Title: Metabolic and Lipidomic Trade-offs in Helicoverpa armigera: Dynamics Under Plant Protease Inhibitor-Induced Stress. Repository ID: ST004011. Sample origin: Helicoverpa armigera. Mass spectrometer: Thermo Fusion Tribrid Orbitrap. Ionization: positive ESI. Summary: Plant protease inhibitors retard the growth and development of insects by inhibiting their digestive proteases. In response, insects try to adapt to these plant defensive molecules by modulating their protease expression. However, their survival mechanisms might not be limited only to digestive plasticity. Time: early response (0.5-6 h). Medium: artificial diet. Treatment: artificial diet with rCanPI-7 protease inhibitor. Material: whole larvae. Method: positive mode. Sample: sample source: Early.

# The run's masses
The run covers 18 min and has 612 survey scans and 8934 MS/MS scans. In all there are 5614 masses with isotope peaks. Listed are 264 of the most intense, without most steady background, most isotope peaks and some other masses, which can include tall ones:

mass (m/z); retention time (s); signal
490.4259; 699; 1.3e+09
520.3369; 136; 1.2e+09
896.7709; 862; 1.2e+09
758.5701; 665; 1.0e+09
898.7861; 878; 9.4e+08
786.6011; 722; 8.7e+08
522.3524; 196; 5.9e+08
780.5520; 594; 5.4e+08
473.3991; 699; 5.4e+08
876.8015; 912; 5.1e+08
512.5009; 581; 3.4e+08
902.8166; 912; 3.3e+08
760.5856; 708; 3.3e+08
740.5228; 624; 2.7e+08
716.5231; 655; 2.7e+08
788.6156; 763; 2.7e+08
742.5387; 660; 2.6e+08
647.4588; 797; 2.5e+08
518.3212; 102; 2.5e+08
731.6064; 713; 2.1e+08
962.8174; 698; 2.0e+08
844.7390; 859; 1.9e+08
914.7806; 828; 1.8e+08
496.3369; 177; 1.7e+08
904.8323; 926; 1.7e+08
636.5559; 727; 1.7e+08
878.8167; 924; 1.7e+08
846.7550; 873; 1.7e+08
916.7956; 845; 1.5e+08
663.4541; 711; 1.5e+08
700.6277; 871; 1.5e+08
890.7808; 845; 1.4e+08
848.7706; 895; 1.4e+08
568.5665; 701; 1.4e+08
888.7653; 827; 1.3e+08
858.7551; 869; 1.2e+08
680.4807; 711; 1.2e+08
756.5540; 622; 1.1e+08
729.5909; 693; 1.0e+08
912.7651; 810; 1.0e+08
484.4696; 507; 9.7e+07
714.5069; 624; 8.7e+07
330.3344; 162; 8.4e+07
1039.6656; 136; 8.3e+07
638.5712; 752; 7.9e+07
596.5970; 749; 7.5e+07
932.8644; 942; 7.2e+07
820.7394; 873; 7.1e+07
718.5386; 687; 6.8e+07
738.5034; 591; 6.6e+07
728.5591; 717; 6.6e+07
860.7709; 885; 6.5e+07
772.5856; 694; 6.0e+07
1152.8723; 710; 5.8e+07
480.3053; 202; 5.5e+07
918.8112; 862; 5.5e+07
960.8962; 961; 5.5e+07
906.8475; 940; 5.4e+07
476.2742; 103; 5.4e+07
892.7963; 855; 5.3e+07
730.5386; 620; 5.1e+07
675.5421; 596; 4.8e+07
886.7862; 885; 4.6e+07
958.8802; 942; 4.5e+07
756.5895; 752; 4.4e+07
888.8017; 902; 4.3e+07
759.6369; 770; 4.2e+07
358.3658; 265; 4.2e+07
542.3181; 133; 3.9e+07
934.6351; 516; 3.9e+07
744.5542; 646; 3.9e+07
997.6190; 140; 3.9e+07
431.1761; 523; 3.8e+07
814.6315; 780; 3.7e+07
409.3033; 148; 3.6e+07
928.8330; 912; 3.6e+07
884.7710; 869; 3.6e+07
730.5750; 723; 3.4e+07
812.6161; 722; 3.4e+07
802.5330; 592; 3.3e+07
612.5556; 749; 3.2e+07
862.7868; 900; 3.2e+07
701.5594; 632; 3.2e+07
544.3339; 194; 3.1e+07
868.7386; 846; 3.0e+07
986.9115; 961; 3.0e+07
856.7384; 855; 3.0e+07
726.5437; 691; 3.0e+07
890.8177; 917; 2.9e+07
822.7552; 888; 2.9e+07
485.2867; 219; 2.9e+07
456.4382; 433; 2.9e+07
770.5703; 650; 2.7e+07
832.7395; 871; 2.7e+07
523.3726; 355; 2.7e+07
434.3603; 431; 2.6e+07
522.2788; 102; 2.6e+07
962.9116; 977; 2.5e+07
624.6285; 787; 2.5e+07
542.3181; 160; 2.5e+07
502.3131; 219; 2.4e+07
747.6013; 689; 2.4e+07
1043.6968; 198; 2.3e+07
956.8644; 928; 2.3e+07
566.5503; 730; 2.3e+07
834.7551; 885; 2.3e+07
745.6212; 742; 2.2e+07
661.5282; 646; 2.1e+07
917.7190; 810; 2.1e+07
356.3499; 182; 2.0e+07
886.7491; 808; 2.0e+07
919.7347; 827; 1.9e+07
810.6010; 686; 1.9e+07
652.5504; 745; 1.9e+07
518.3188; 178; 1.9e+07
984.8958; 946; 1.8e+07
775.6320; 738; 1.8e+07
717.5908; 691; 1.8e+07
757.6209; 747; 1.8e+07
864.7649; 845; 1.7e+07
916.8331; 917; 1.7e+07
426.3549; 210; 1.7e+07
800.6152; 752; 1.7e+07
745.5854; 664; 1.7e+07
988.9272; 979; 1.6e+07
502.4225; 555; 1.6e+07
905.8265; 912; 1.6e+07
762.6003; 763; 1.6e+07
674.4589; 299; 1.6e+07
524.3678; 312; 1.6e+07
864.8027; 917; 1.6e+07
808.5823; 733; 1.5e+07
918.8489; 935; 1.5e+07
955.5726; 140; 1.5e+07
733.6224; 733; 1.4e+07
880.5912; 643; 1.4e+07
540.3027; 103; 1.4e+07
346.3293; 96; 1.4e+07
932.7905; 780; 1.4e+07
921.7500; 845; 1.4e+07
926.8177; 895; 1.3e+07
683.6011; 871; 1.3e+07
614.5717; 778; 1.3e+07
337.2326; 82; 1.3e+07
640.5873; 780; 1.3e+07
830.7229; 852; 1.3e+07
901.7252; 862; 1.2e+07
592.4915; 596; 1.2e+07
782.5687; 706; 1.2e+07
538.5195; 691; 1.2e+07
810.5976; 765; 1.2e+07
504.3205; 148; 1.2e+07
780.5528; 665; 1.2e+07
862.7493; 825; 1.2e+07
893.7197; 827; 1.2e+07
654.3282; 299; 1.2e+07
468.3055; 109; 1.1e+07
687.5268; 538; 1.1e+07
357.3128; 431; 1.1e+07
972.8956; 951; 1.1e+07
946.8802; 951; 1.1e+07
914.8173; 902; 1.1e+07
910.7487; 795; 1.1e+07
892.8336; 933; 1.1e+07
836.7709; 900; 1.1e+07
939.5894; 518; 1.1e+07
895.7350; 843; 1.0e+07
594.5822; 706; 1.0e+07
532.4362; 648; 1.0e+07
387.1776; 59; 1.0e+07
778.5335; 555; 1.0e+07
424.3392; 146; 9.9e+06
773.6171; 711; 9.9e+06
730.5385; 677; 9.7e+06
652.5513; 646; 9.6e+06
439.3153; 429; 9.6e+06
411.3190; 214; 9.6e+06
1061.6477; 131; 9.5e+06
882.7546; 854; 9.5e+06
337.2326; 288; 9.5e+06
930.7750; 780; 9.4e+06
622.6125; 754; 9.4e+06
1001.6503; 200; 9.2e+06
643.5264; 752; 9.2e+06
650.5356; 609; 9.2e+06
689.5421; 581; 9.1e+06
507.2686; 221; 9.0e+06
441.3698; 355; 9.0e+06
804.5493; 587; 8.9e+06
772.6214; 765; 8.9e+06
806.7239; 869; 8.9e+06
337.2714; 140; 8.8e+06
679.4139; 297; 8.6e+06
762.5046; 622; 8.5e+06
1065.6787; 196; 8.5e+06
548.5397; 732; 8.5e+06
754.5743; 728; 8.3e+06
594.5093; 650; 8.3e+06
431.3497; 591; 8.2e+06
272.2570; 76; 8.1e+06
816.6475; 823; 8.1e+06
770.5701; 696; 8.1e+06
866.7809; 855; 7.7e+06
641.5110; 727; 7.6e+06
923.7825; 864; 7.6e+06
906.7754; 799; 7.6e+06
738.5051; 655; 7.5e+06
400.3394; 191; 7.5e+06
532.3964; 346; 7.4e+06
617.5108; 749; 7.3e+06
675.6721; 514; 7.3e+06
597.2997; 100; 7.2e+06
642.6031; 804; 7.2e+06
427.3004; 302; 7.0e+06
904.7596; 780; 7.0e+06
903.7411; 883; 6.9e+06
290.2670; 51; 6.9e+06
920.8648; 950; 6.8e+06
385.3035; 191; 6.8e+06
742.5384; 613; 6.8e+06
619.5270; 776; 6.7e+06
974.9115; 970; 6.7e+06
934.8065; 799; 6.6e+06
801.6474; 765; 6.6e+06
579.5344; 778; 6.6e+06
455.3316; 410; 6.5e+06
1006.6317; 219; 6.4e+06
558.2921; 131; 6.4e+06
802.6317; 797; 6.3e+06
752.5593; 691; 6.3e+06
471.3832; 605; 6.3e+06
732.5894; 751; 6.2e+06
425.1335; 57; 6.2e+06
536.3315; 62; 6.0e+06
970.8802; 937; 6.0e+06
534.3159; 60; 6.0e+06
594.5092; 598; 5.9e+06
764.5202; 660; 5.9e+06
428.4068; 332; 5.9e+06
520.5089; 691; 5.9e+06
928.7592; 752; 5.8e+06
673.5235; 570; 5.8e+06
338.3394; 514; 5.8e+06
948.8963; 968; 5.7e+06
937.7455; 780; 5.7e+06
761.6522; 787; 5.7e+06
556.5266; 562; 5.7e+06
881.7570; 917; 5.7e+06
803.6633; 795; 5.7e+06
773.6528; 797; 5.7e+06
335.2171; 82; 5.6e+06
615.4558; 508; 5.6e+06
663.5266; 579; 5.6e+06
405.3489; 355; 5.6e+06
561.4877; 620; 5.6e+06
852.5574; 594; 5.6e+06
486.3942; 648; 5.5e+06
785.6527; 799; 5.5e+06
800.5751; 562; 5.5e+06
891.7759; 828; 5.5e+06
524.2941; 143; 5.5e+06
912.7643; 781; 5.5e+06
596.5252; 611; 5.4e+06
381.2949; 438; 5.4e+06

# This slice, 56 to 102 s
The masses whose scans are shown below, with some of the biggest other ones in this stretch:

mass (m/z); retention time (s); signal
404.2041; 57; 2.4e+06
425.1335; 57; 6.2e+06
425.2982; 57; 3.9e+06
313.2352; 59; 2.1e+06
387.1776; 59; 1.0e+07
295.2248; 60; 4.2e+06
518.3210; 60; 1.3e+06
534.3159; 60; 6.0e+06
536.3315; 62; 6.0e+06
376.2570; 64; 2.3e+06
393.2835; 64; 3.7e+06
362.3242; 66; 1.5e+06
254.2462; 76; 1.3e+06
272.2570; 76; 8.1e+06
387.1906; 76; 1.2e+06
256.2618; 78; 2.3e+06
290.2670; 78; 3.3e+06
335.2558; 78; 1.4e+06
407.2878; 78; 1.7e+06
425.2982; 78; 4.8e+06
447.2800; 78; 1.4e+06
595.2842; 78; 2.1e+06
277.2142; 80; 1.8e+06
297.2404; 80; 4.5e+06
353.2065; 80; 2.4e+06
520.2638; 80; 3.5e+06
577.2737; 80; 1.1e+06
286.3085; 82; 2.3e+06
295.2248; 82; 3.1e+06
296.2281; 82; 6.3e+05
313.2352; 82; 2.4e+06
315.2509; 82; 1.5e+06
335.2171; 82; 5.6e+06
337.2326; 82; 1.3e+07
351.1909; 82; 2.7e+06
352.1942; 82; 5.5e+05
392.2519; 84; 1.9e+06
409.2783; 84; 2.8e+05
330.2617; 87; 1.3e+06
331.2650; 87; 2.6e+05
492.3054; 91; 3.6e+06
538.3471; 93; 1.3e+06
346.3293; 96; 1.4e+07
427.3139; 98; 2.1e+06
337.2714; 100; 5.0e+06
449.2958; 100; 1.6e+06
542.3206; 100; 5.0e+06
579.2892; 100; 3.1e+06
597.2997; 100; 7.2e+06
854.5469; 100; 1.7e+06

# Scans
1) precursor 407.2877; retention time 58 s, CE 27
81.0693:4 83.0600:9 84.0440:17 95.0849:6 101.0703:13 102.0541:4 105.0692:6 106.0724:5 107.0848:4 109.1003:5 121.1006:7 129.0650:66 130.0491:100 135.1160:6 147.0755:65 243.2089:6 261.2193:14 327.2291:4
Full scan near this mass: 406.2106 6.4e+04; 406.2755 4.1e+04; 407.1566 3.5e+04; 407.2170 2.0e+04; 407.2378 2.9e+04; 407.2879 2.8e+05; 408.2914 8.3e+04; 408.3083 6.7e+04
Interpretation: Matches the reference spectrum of FA 18:3 amide of glutamine: C23H38N2O4, ion [M+H]+. Class: N-acyl amide.
Fragment ions: 81.0693 C6H9+ | 83.0600 C4H7N2+ | 84.0440 C4H6NO+ | 95.0849 C7H11+ | 101.0703 C4H9N2O+ | 102.0541 C4H8NO2+ | 105.0692 C8H9+ | 107.0848 C8H11+ | 109.1003 C8H13+ | 121.1006 C9H13+ | 129.0650 C5H9N2O2+ | 130.0491 C5H8NO3+ | 135.1160 C10H15+ | 147.0755 C5H11N2O3+ | 243.2089 C18H27+ | 261.2193 C18H29O+

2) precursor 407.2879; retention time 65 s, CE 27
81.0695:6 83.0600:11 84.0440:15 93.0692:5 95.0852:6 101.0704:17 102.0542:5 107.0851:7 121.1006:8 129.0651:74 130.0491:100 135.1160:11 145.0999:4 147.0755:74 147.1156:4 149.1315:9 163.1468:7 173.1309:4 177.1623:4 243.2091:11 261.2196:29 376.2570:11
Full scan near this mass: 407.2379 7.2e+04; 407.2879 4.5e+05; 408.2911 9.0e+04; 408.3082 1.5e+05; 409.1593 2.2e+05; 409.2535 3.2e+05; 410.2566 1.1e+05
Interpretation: [M+H]+ of FA 18:3 amide of glutamine, C23H38N2O4; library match, given at the level the spectrum supports. (N-acyl amide).
Fragment ions: 81.0695 C6H9+ | 83.0600 C4H7N2+ | 84.0440 C4H6NO+ | 93.0692 C7H9+ | 95.0852 C7H11+ | 101.0704 C4H9N2O+ | 102.0542 C4H8NO2+ | 107.0851 C8H11+ | 121.1006 C9H13+ | 129.0651 C5H9N2O2+ | 130.0491 C5H8NO3+ | 135.1160 C10H15+ | 145.0999 C11H13+ | 147.0755 C5H11N2O3+ | 147.1156 C11H15+ | 149.1315 C11H17+ | 163.1468 C12H19+ | 173.1309 C13H17+ | 177.1623 C13H21+ | 243.2091 C18H27+ | 261.2196 C18H29O+

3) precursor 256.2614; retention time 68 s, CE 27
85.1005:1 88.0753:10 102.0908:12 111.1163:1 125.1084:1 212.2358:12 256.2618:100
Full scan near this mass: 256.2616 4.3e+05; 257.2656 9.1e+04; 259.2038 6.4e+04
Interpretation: Composition C16H34NO+; not identified further.
Fragment ions: 85.1005 C6H13+ | 88.0753 C4H10NO+ | 102.0908 C5H12NO+ | 111.1163 C8H15+ | 212.2358 C14H30N+ | 256.2618 C16H34NO+ (precursor)
Possible structures for C16H35NO2 [M+H-H2O]+ (probability): Lauryldiethanolamine, CCCCCCCCCCCCN(CCO)CCO: 0.22 | none of these: 0.78

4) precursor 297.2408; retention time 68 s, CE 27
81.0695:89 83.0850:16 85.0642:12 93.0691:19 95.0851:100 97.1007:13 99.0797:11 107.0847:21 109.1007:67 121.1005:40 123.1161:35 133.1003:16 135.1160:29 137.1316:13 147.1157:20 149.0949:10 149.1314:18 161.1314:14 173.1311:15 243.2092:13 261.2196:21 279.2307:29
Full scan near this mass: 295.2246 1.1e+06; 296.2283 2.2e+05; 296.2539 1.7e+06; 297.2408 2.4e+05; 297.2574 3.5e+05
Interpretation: Composition C18H33O3+; not identified further.
Fragment ions: 81.0695 C6H9+ | 83.0850 C6H11+ | 85.0642 C5H9O+ | 93.0691 C7H9+ | 95.0851 C7H11+ | 97.1007 C7H13+ | 99.0797 C6H11O+ | 107.0847 C8H11+ | 109.1007 C8H13+ | 121.1005 C9H13+ | 123.1161 C9H15+ | 133.1003 C10H13+ | 135.1160 C10H15+ | 137.1316 C10H17+ | 147.1157 C11H15+ | 149.0949 C10H13O+ | 149.1314 C11H17+ | 161.1314 C12H17+ | 243.2092 C18H27+ | 261.2196 C18H29O+ | 279.2307 C18H31O2+

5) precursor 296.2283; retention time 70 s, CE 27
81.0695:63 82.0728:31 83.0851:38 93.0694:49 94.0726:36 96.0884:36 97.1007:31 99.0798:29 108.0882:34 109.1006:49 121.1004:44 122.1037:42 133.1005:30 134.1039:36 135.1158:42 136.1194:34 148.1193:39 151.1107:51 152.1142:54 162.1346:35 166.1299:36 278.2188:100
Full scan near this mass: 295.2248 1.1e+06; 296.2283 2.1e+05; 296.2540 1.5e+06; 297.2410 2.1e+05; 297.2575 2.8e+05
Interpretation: Composition C18H31O3+; not identified further. The selected precursor is its M+1 isotope peak. The spectrum may be mixed.

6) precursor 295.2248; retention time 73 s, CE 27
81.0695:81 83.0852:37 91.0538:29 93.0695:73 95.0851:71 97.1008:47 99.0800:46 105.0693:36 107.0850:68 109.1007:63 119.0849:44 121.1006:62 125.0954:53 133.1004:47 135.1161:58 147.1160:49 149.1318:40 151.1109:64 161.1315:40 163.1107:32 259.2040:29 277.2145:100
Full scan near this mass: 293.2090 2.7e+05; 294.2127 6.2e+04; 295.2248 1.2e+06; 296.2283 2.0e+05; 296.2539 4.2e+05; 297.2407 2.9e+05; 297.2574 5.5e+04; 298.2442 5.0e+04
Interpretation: Composition C16H32NaO3+; not identified further. This ion alone may not settle the call.
Fragment ions: 81.0695 C6H9+ | 83.0852 C6H11+ | 91.0538 C7H7+ | 93.0695 C7H9+ | 95.0851 C7H11+ | 97.1008 C7H13+ | 99.0800 C6H11O+ | 105.0693 C8H9+ | 107.0850 C8H11+ | 109.1007 C8H13+ | 119.0849 C9H11+ | 121.1006 C9H13+ | 125.0954 C8H13O+ | 133.1004 C10H13+ | 135.1161 C10H15+ | 147.1160 C11H15+ | 149.1318 C11H17+ | 151.1109 C10H15O+ | 161.1315 C12H17+ | 277.2145 C16H30NaO2+

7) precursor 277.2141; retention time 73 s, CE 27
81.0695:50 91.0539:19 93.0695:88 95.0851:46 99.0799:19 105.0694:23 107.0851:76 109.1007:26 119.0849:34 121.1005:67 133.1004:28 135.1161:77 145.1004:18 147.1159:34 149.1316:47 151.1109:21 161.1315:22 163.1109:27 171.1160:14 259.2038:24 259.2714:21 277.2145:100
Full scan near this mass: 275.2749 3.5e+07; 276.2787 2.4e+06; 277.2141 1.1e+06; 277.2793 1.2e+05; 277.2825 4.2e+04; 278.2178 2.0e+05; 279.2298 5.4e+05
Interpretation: Elutes with scan 6, which has this ion among its fragments, so it may be a piece broken off in the ion source. Without that clue: Composition C18H29O2+; not identified further.
Fragment ions: 81.0695 C6H9+ | 91.0539 C7H7+ | 93.0695 C7H9+ | 95.0851 C7H11+ | 99.0799 C6H11O+ | 105.0694 C8H9+ | 107.0851 C8H11+ | 109.1007 C8H13+ | 119.0849 C9H11+ | 121.1005 C9H13+ | 133.1004 C10H13+ | 135.1161 C10H15+ | 145.1004 C11H13+ | 147.1159 C11H15+ | 149.1316 C11H17+ | 151.1109 C10H15O+ | 161.1315 C12H17+ | 163.1109 C11H15O+ | 259.2038 C18H27O+ | 277.2145 C18H29O2+ (precursor)

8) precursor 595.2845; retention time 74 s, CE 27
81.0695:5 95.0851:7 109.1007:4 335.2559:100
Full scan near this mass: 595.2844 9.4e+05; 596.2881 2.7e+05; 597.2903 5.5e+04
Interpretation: A weak lead: LPI 18:3, C27H47O12P, [M+H]+. This scan alone may not settle the call.
Fragment ions: 81.0695 C6H9+ | 95.0851 C7H11+ | 109.1007 C8H13+ | 335.2559 C21H35O3+

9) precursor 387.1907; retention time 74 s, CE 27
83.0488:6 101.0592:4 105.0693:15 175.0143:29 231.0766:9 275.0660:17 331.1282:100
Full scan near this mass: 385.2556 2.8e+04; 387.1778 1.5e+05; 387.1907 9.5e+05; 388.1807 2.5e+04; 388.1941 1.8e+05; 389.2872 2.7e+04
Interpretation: Ion formula probably C21H27N2O5+. This scan alone may not settle the call.
Fragment ions: 83.0488 C5H7O+ | 101.0592 C5H9O2+ | 105.0693 C8H9+ | 231.0766 C12H11N2O3+ | 275.0660 C13H11N2O5+ | 331.1282 C17H19N2O5+

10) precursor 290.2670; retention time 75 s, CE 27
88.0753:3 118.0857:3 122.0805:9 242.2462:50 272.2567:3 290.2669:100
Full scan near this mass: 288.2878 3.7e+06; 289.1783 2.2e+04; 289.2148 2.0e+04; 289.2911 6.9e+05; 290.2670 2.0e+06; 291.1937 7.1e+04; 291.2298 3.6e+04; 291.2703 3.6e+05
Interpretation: C16H36NO3+; most likely C16H35NO3 as [M+H]+. No structure assigned. Likely class: Organonitrogen compounds.
Fragment ions: 88.0753 C4H10NO+ | 118.0857 C5H12NO2+ | 122.0805 C4H12NO3+ | 242.2462 C15H32NO+ | 272.2567 C16H34NO2+ | 290.2669 C16H36NO3+ (precursor)
Possible structures for C16H35NO3 [M+H]+ (probability): N,N-bis(2-hydroxyethyl)dodecan-1-amine oxide, CCCCCCCCCCCC[N+]([O-])(CCO)CCO: 0.46 | none of these: 0.54

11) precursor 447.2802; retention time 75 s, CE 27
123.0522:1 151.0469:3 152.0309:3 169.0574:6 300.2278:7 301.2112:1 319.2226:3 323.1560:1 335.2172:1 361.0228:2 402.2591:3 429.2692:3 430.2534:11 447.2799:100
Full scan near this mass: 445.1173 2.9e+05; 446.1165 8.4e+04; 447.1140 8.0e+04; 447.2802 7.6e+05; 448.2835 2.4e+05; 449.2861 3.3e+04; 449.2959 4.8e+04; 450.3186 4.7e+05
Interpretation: Ion formula probably C23H40N2NaO5+. This ion alone may not settle the call.
Fragment ions: 123.0522 C4H8N2NaO+ | 151.0469 C5H8N2NaO2+ | 152.0309 C5H7NNaO3+ | 169.0574 C5H10N2NaO3+ | 300.2278 C18H31NNaO+ | 402.2591 C22H37NNaO4+ | 429.2692 C23H38N2NaO4+ | 430.2534 C23H37NNaO5+ | 447.2799 C23H40N2NaO5+ (precursor)

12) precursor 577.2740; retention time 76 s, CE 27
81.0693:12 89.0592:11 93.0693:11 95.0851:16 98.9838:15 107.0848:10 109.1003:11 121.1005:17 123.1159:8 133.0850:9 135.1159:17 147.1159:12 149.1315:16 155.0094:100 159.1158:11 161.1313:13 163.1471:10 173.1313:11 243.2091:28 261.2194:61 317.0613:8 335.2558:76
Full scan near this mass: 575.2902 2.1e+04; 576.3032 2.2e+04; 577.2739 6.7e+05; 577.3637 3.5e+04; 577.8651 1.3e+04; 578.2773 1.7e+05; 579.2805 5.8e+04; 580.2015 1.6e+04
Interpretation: Elutes with scan 8, and the two masses fit one molecule, C27H47O12P, as [M+H]+ there and [M+H-H2O]+ here. That would make the ion C27H46O11P+.
Fragment ions: 81.0693 C6H9+ | 89.0592 C4H9O2+ | 93.0693 C7H9+ | 95.0851 C7H11+ | 98.9838 H4O4P+ | 107.0848 C8H11+ | 109.1003 C8H13+ | 121.1005 C9H13+ | 123.1159 C9H15+ | 133.0850 C6H13O3+ | 135.1159 C10H15+ | 147.1159 C11H15+ | 149.1315 C11H17+ | 155.0094 C3H8O5P+ | 159.1158 C12H15+ | 161.1313 C12H17+ | 163.1471 C12H19+ | 173.1313 C13H17+ | 243.2091 C18H27+ | 261.2194 C18H29O+ | 335.2558 C21H35O3+

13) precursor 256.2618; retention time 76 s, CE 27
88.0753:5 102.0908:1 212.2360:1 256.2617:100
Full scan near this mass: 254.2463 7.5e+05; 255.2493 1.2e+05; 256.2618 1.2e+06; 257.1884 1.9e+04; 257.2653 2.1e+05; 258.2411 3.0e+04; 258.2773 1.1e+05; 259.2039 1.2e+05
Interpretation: Ion formula probably C16H34NO+.
Fragment ions: 88.0753 C4H10NO+ | 102.0908 C5H12NO+ | 212.2360 C14H30N+ | 256.2617 C16H34NO+ (precursor)
Possible structures for C16H33NO [M+H]+ (probability): Palmitamide, CCCCCCCCCCCCCCCC(N)=O: 0.12 | 4-Dodecylmorpholine, CCCCCCCCCCCCN1CCOCC1: 0.04 | none of these: 0.84

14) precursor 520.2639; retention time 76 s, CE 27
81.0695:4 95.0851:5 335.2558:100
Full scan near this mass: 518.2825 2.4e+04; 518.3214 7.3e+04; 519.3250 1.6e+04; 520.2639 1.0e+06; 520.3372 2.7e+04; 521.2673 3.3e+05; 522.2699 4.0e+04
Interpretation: Composition C24H43NO9P+; not identified further. Likely class: Glycerophospholipids.
Fragment ions: 81.0695 C6H9+ | 95.0851 C7H11+ | 335.2558 C21H35O3+

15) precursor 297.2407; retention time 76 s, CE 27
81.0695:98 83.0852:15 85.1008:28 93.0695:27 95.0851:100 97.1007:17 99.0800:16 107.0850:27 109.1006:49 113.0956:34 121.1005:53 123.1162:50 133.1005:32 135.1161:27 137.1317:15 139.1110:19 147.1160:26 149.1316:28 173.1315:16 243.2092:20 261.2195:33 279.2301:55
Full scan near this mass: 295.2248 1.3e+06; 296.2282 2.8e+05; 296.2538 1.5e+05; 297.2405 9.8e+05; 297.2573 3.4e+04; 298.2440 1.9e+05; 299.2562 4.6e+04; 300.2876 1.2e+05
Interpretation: Composition C18H33O3+; not identified further.
Fragment ions: 81.0695 C6H9+ | 83.0852 C6H11+ | 85.1008 C6H13+ | 93.0695 C7H9+ | 95.0851 C7H11+ | 97.1007 C7H13+ | 99.0800 C6H11O+ | 107.0850 C8H11+ | 109.1006 C8H13+ | 113.0956 C7H13O+ | 121.1005 C9H13+ | 123.1162 C9H15+ | 133.1005 C10H13+ | 135.1161 C10H15+ | 137.1317 C10H17+ | 139.1110 C9H15O+ | 147.1160 C11H15+ | 149.1316 C11H17+ | 243.2092 C18H27+ | 261.2195 C18H29O+ | 279.2301 C18H31O2+

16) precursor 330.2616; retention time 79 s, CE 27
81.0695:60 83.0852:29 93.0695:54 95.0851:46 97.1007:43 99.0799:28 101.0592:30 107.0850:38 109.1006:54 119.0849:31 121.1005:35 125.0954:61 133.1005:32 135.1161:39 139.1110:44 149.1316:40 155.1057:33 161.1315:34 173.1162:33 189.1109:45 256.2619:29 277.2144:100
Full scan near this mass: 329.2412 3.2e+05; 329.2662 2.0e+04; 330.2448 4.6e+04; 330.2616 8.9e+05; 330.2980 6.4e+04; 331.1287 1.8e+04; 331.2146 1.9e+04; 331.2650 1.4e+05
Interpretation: Composition C18H36NO4+; not identified further.
Fragment ions: 81.0695 C6H9+ | 83.0852 C6H11+ | 93.0695 C7H9+ | 95.0851 C7H11+ | 97.1007 C7H13+ | 99.0799 C6H11O+ | 101.0592 C5H9O2+ | 107.0850 C8H11+ | 109.1006 C8H13+ | 119.0849 C9H11+ | 121.1005 C9H13+ | 125.0954 C8H13O+ | 133.1005 C10H13+ | 135.1161 C10H15+ | 139.1110 C9H15O+ | 149.1316 C11H17+ | 155.1057 C9H15O2+ | 161.1315 C12H17+ | 173.1162 C9H17O3+ | 189.1109 C9H17O4+ | 256.2619 C16H34NO+ | 277.2144 C18H29O2+

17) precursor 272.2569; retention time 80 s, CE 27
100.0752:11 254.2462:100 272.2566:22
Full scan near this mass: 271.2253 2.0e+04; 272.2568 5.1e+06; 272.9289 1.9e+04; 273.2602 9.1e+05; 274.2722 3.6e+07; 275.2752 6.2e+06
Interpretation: C16H34NO2+; most likely C16H33NO2 as [M+H]+. No structure assigned.
Fragment ions: 100.0752 C5H10NO+ | 254.2462 C16H32NO+ | 272.2566 C16H34NO2+ (precursor)
Possible structures for C16H33NO2 [M+H]+ (probability): CCCCCCCCCCCCN1CCOC(O)C1 (in silico): 0.11 | none of these: 0.89

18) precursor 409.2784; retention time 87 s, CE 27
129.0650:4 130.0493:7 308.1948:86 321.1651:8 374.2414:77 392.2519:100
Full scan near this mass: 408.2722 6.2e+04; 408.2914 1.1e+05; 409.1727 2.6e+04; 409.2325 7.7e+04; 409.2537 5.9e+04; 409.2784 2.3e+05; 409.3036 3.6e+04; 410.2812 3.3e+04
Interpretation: Ion formula probably C21H37N4O4+.
Fragment ions: 129.0650 C5H9N2O2+ | 130.0493 C5H8NO3+ | 308.1948 C16H26N3O3+ | 374.2414 C21H32N3O3+ | 392.2519 C21H34N3O4+
Possible structures for C21H33N3O4 [M+NH4]+ (probability): CC(C)(C)C(=O)Nc1cc(NC(=O)C(C)(C)C)c(O)c(NC(=O)C(C)(C)C)c1 (in silico): 0.17 | none of these: 0.83

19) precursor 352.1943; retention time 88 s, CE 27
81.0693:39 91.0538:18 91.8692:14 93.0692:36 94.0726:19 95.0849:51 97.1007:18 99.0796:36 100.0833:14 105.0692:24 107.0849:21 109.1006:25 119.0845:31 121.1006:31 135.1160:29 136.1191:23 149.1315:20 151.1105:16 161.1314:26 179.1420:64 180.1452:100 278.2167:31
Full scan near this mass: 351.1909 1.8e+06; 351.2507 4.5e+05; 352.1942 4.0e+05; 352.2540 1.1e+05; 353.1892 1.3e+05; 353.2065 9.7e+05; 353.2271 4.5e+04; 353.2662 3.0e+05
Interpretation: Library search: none. No formula scored well. Low-mass fragments fit 161.1314 C12H17+, 149.1315 C11H17+, 135.1160 C10H15+, 121.1006 C9H13+, 119.0845 C9H11+, 109.1006 C8H13+, 107.0849 C8H11+, 105.0692 C8H9+, 97.1007 C7H13+, 95.0849 C7H11+, 93.0692 C7H9+, 91.0538 C7H7+, 81.0693 C6H9+. Possible markers: 91.0538 (benzyl or tropylium).

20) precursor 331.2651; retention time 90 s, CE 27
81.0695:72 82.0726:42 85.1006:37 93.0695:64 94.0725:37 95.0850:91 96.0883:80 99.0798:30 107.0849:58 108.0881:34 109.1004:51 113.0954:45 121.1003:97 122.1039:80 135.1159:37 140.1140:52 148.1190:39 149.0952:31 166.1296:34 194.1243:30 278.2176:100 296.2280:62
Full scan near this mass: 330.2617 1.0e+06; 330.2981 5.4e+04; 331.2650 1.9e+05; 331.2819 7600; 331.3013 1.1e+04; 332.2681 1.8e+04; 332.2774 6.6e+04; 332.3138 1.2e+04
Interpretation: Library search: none. No formula scored well. Mass differences fit H2O + NH3 to 296.2280. Low-mass fragments fit 121.1003 C9H13+, 109.1004 C8H13+, 107.0849 C8H11+, 95.0850 C7H11+, 93.0695 C7H9+, 85.1006 C6H13+, 81.0695 C6H9+.

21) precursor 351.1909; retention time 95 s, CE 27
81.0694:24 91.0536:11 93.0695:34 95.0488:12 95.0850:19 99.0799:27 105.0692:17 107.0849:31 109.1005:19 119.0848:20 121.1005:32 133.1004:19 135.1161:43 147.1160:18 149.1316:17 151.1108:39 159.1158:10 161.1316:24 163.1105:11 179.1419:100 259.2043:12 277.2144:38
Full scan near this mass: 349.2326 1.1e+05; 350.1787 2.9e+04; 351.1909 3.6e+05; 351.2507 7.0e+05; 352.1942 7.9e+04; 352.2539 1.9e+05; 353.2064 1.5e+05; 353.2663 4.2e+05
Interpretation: This mass peaks at the same time as that of scan 16, and together they fit one molecule, C18H32O4, as [M+NH4]+ there and [M+K]+ here. From this scan alone: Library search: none. Candidate ion formulas, none certain: C18H27N2O5+ 0.31; C21H28NaO3+ 0.11. Low-mass fragments fit 161.1316 C12H17+, 159.1158 C12H15+, 149.1316 C11H17+, 147.1160 C11H15+, 135.1161 C10H15+, 133.1004 C10H13+, 121.1005 C9H13+, 119.0848 C9H11+, 109.1005 C8H13+, 107.0849 C8H11+, 105.0692 C8H9+, 95.0850 C7H11+, 93.0695 C7H9+, 91.0536 C7H7+, 81.0694 C6H9+. The spectrum may be mixed.

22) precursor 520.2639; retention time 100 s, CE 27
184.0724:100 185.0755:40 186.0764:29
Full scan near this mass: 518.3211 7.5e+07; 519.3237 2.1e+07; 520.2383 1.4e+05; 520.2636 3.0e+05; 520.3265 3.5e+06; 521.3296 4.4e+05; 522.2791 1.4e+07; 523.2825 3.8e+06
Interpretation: A weak lead: LPS 18:3, C24H42NO9P, [M+H]+. The spectrum may be mixed.
Fragment ions: 184.0724 C5H15NO4P+

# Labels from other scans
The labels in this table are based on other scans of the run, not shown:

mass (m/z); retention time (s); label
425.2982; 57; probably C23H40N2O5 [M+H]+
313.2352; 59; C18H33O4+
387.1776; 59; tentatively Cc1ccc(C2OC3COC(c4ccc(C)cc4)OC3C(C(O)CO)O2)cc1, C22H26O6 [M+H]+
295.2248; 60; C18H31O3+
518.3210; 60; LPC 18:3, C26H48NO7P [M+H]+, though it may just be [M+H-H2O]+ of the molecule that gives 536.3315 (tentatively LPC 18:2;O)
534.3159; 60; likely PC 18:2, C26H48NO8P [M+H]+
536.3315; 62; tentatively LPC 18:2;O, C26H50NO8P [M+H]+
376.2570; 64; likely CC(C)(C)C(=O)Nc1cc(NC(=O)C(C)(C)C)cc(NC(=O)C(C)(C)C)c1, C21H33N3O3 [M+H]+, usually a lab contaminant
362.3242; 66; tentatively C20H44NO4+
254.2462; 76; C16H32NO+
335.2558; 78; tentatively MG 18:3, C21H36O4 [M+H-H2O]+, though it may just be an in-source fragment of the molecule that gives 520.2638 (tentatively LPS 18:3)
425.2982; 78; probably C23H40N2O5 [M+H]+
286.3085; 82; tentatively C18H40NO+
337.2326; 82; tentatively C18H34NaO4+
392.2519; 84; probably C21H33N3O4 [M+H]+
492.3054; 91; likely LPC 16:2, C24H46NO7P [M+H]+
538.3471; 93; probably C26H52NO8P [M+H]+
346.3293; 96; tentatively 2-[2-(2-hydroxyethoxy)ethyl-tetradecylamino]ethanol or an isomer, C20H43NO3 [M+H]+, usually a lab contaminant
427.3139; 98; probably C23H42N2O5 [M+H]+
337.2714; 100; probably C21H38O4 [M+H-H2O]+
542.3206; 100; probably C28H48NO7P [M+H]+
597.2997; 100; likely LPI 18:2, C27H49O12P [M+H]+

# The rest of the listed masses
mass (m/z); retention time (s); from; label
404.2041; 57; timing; probably [M+NH4]+ of the molecule that gives 387.1776 (C22H26O6)
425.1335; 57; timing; probably [M+K]+ of the molecule that gives 387.1776 (C22H26O6)
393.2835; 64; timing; probably [M+NH4]+ of the molecule that gives 376.2570 (C21H33N3O3), usually a lab contaminant
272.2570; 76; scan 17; probably C16H33NO2 [M+H]+
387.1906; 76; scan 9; tentatively C21H27N2O5+
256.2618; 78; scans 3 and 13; C16H34NO+
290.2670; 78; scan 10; probably C16H35NO3 [M+H]+
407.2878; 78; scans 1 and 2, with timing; putatively FA 18:3 amide of glutamine, C23H38N2O4 [M+H]+, though it may just be [M+H-H2O]+ of the molecule that gives 425.2982 (C23H40N2O5)
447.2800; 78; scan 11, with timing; probably [M+Na]+ of the molecule that gives 425.2982 (C23H40N2O5)
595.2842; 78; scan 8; tentatively LPI 18:3, C27H47O12P [M+H]+
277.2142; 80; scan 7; C18H29O2+
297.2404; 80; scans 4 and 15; C18H33O3+
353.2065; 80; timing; probably [M+K]+ of the molecule that gives 337.2326 (tentatively C18H34O4)
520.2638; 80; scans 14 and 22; tentatively LPS 18:3, C24H42NO9P [M+H]+ (the spectrum may be mixed)
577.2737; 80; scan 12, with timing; probably [M+H-H2O]+ of the molecule that gives 595.2842 (tentatively LPI 18:3)
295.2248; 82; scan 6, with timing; probably C16H32NaO3+, though it may just be [M+H-H2O]+ of the molecule that gives 330.2617 (C18H32O4)
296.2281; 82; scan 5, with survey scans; probably an isotope peak of 295.2248
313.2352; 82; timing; probably [M+H]+ of the molecule that gives 330.2617 (C18H32O4)
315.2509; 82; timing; probably [M+H]+ of the molecule that gives 337.2326 (tentatively C18H34O4)
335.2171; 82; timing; probably [M+Na]+ of the molecule that gives 330.2617 (C18H32O4)
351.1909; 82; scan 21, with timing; probably [M+K]+ of the molecule that gives 330.2617 (C18H32O4)
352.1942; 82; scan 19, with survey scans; probably an isotope peak of 351.1909
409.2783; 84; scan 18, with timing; probably [M+NH4]+ of the molecule that gives 392.2519 (C21H33N3O4)
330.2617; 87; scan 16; C18H36NO4+, which with 313.2352, 335.2171 and 351.1909 fits [M+NH4]+ of C18H32O4
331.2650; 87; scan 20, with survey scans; probably an isotope peak of 330.2617
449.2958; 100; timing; probably [M+Na]+ of the molecule that gives 427.3139 (C23H42N2O5)
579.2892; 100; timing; probably [M+H-H2O]+ of the molecule that gives 597.2997 (likely LPI 18:2)
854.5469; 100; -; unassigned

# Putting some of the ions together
- At 59 s, 3 masses probably come from one molecule, tentatively Cc1ccc(C2OC3COC(c4ccc(C)cc4)OC3C(C(O)CO)O2)cc1 (C22H26O6): 387.1776 [M+H]+, 404.2041 [M+NH4]+ and 425.1335 [M+K]+.
- At 64 s, 2 masses probably come from one molecule, likely CC(C)(C)C(=O)Nc1cc(NC(=O)C(C)(C)C)cc(NC(=O)C(C)(C)C)c1 (C21H33N3O3), usually a lab contaminant: 376.2570 [M+H]+ and 393.2835 [M+NH4]+.
- At 78 s, 2 masses probably come from one molecule, tentatively LPI 18:3 (C27H47O12P): 595.2842 [M+H]+ and 577.2737 [M+H-H2O]+.
- At 78 s, 2 masses probably come from one molecule, C23H40N2O5: 425.2982 [M+H]+ and 447.2800 [M+Na]+.
- At 82 s, 3 masses probably come from one molecule, C18H34O4: 337.2326 [M+Na]+, 315.2509 [M+H]+ and 353.2065 [M+K]+.
- At 84 s, 2 masses probably come from one molecule, C21H33N3O4: 392.2519 [M+H]+ and 409.2783 [M+NH4]+.
- At 87 s, 4 masses probably come from one molecule, C18H32O4: 330.2617 [M+NH4]+, 313.2352 [M+H]+, 335.2171 [M+Na]+ and 351.1909 [M+K]+.
- At 98 s, 2 masses probably come from one molecule, C23H42N2O5: 427.3139 [M+H]+ and 449.2958 [M+Na]+.
- At 100 s, 2 masses probably come from one molecule, likely LPI 18:2 (C27H49O12P): 597.2997 [M+H]+ and 579.2892 [M+H-H2O]+.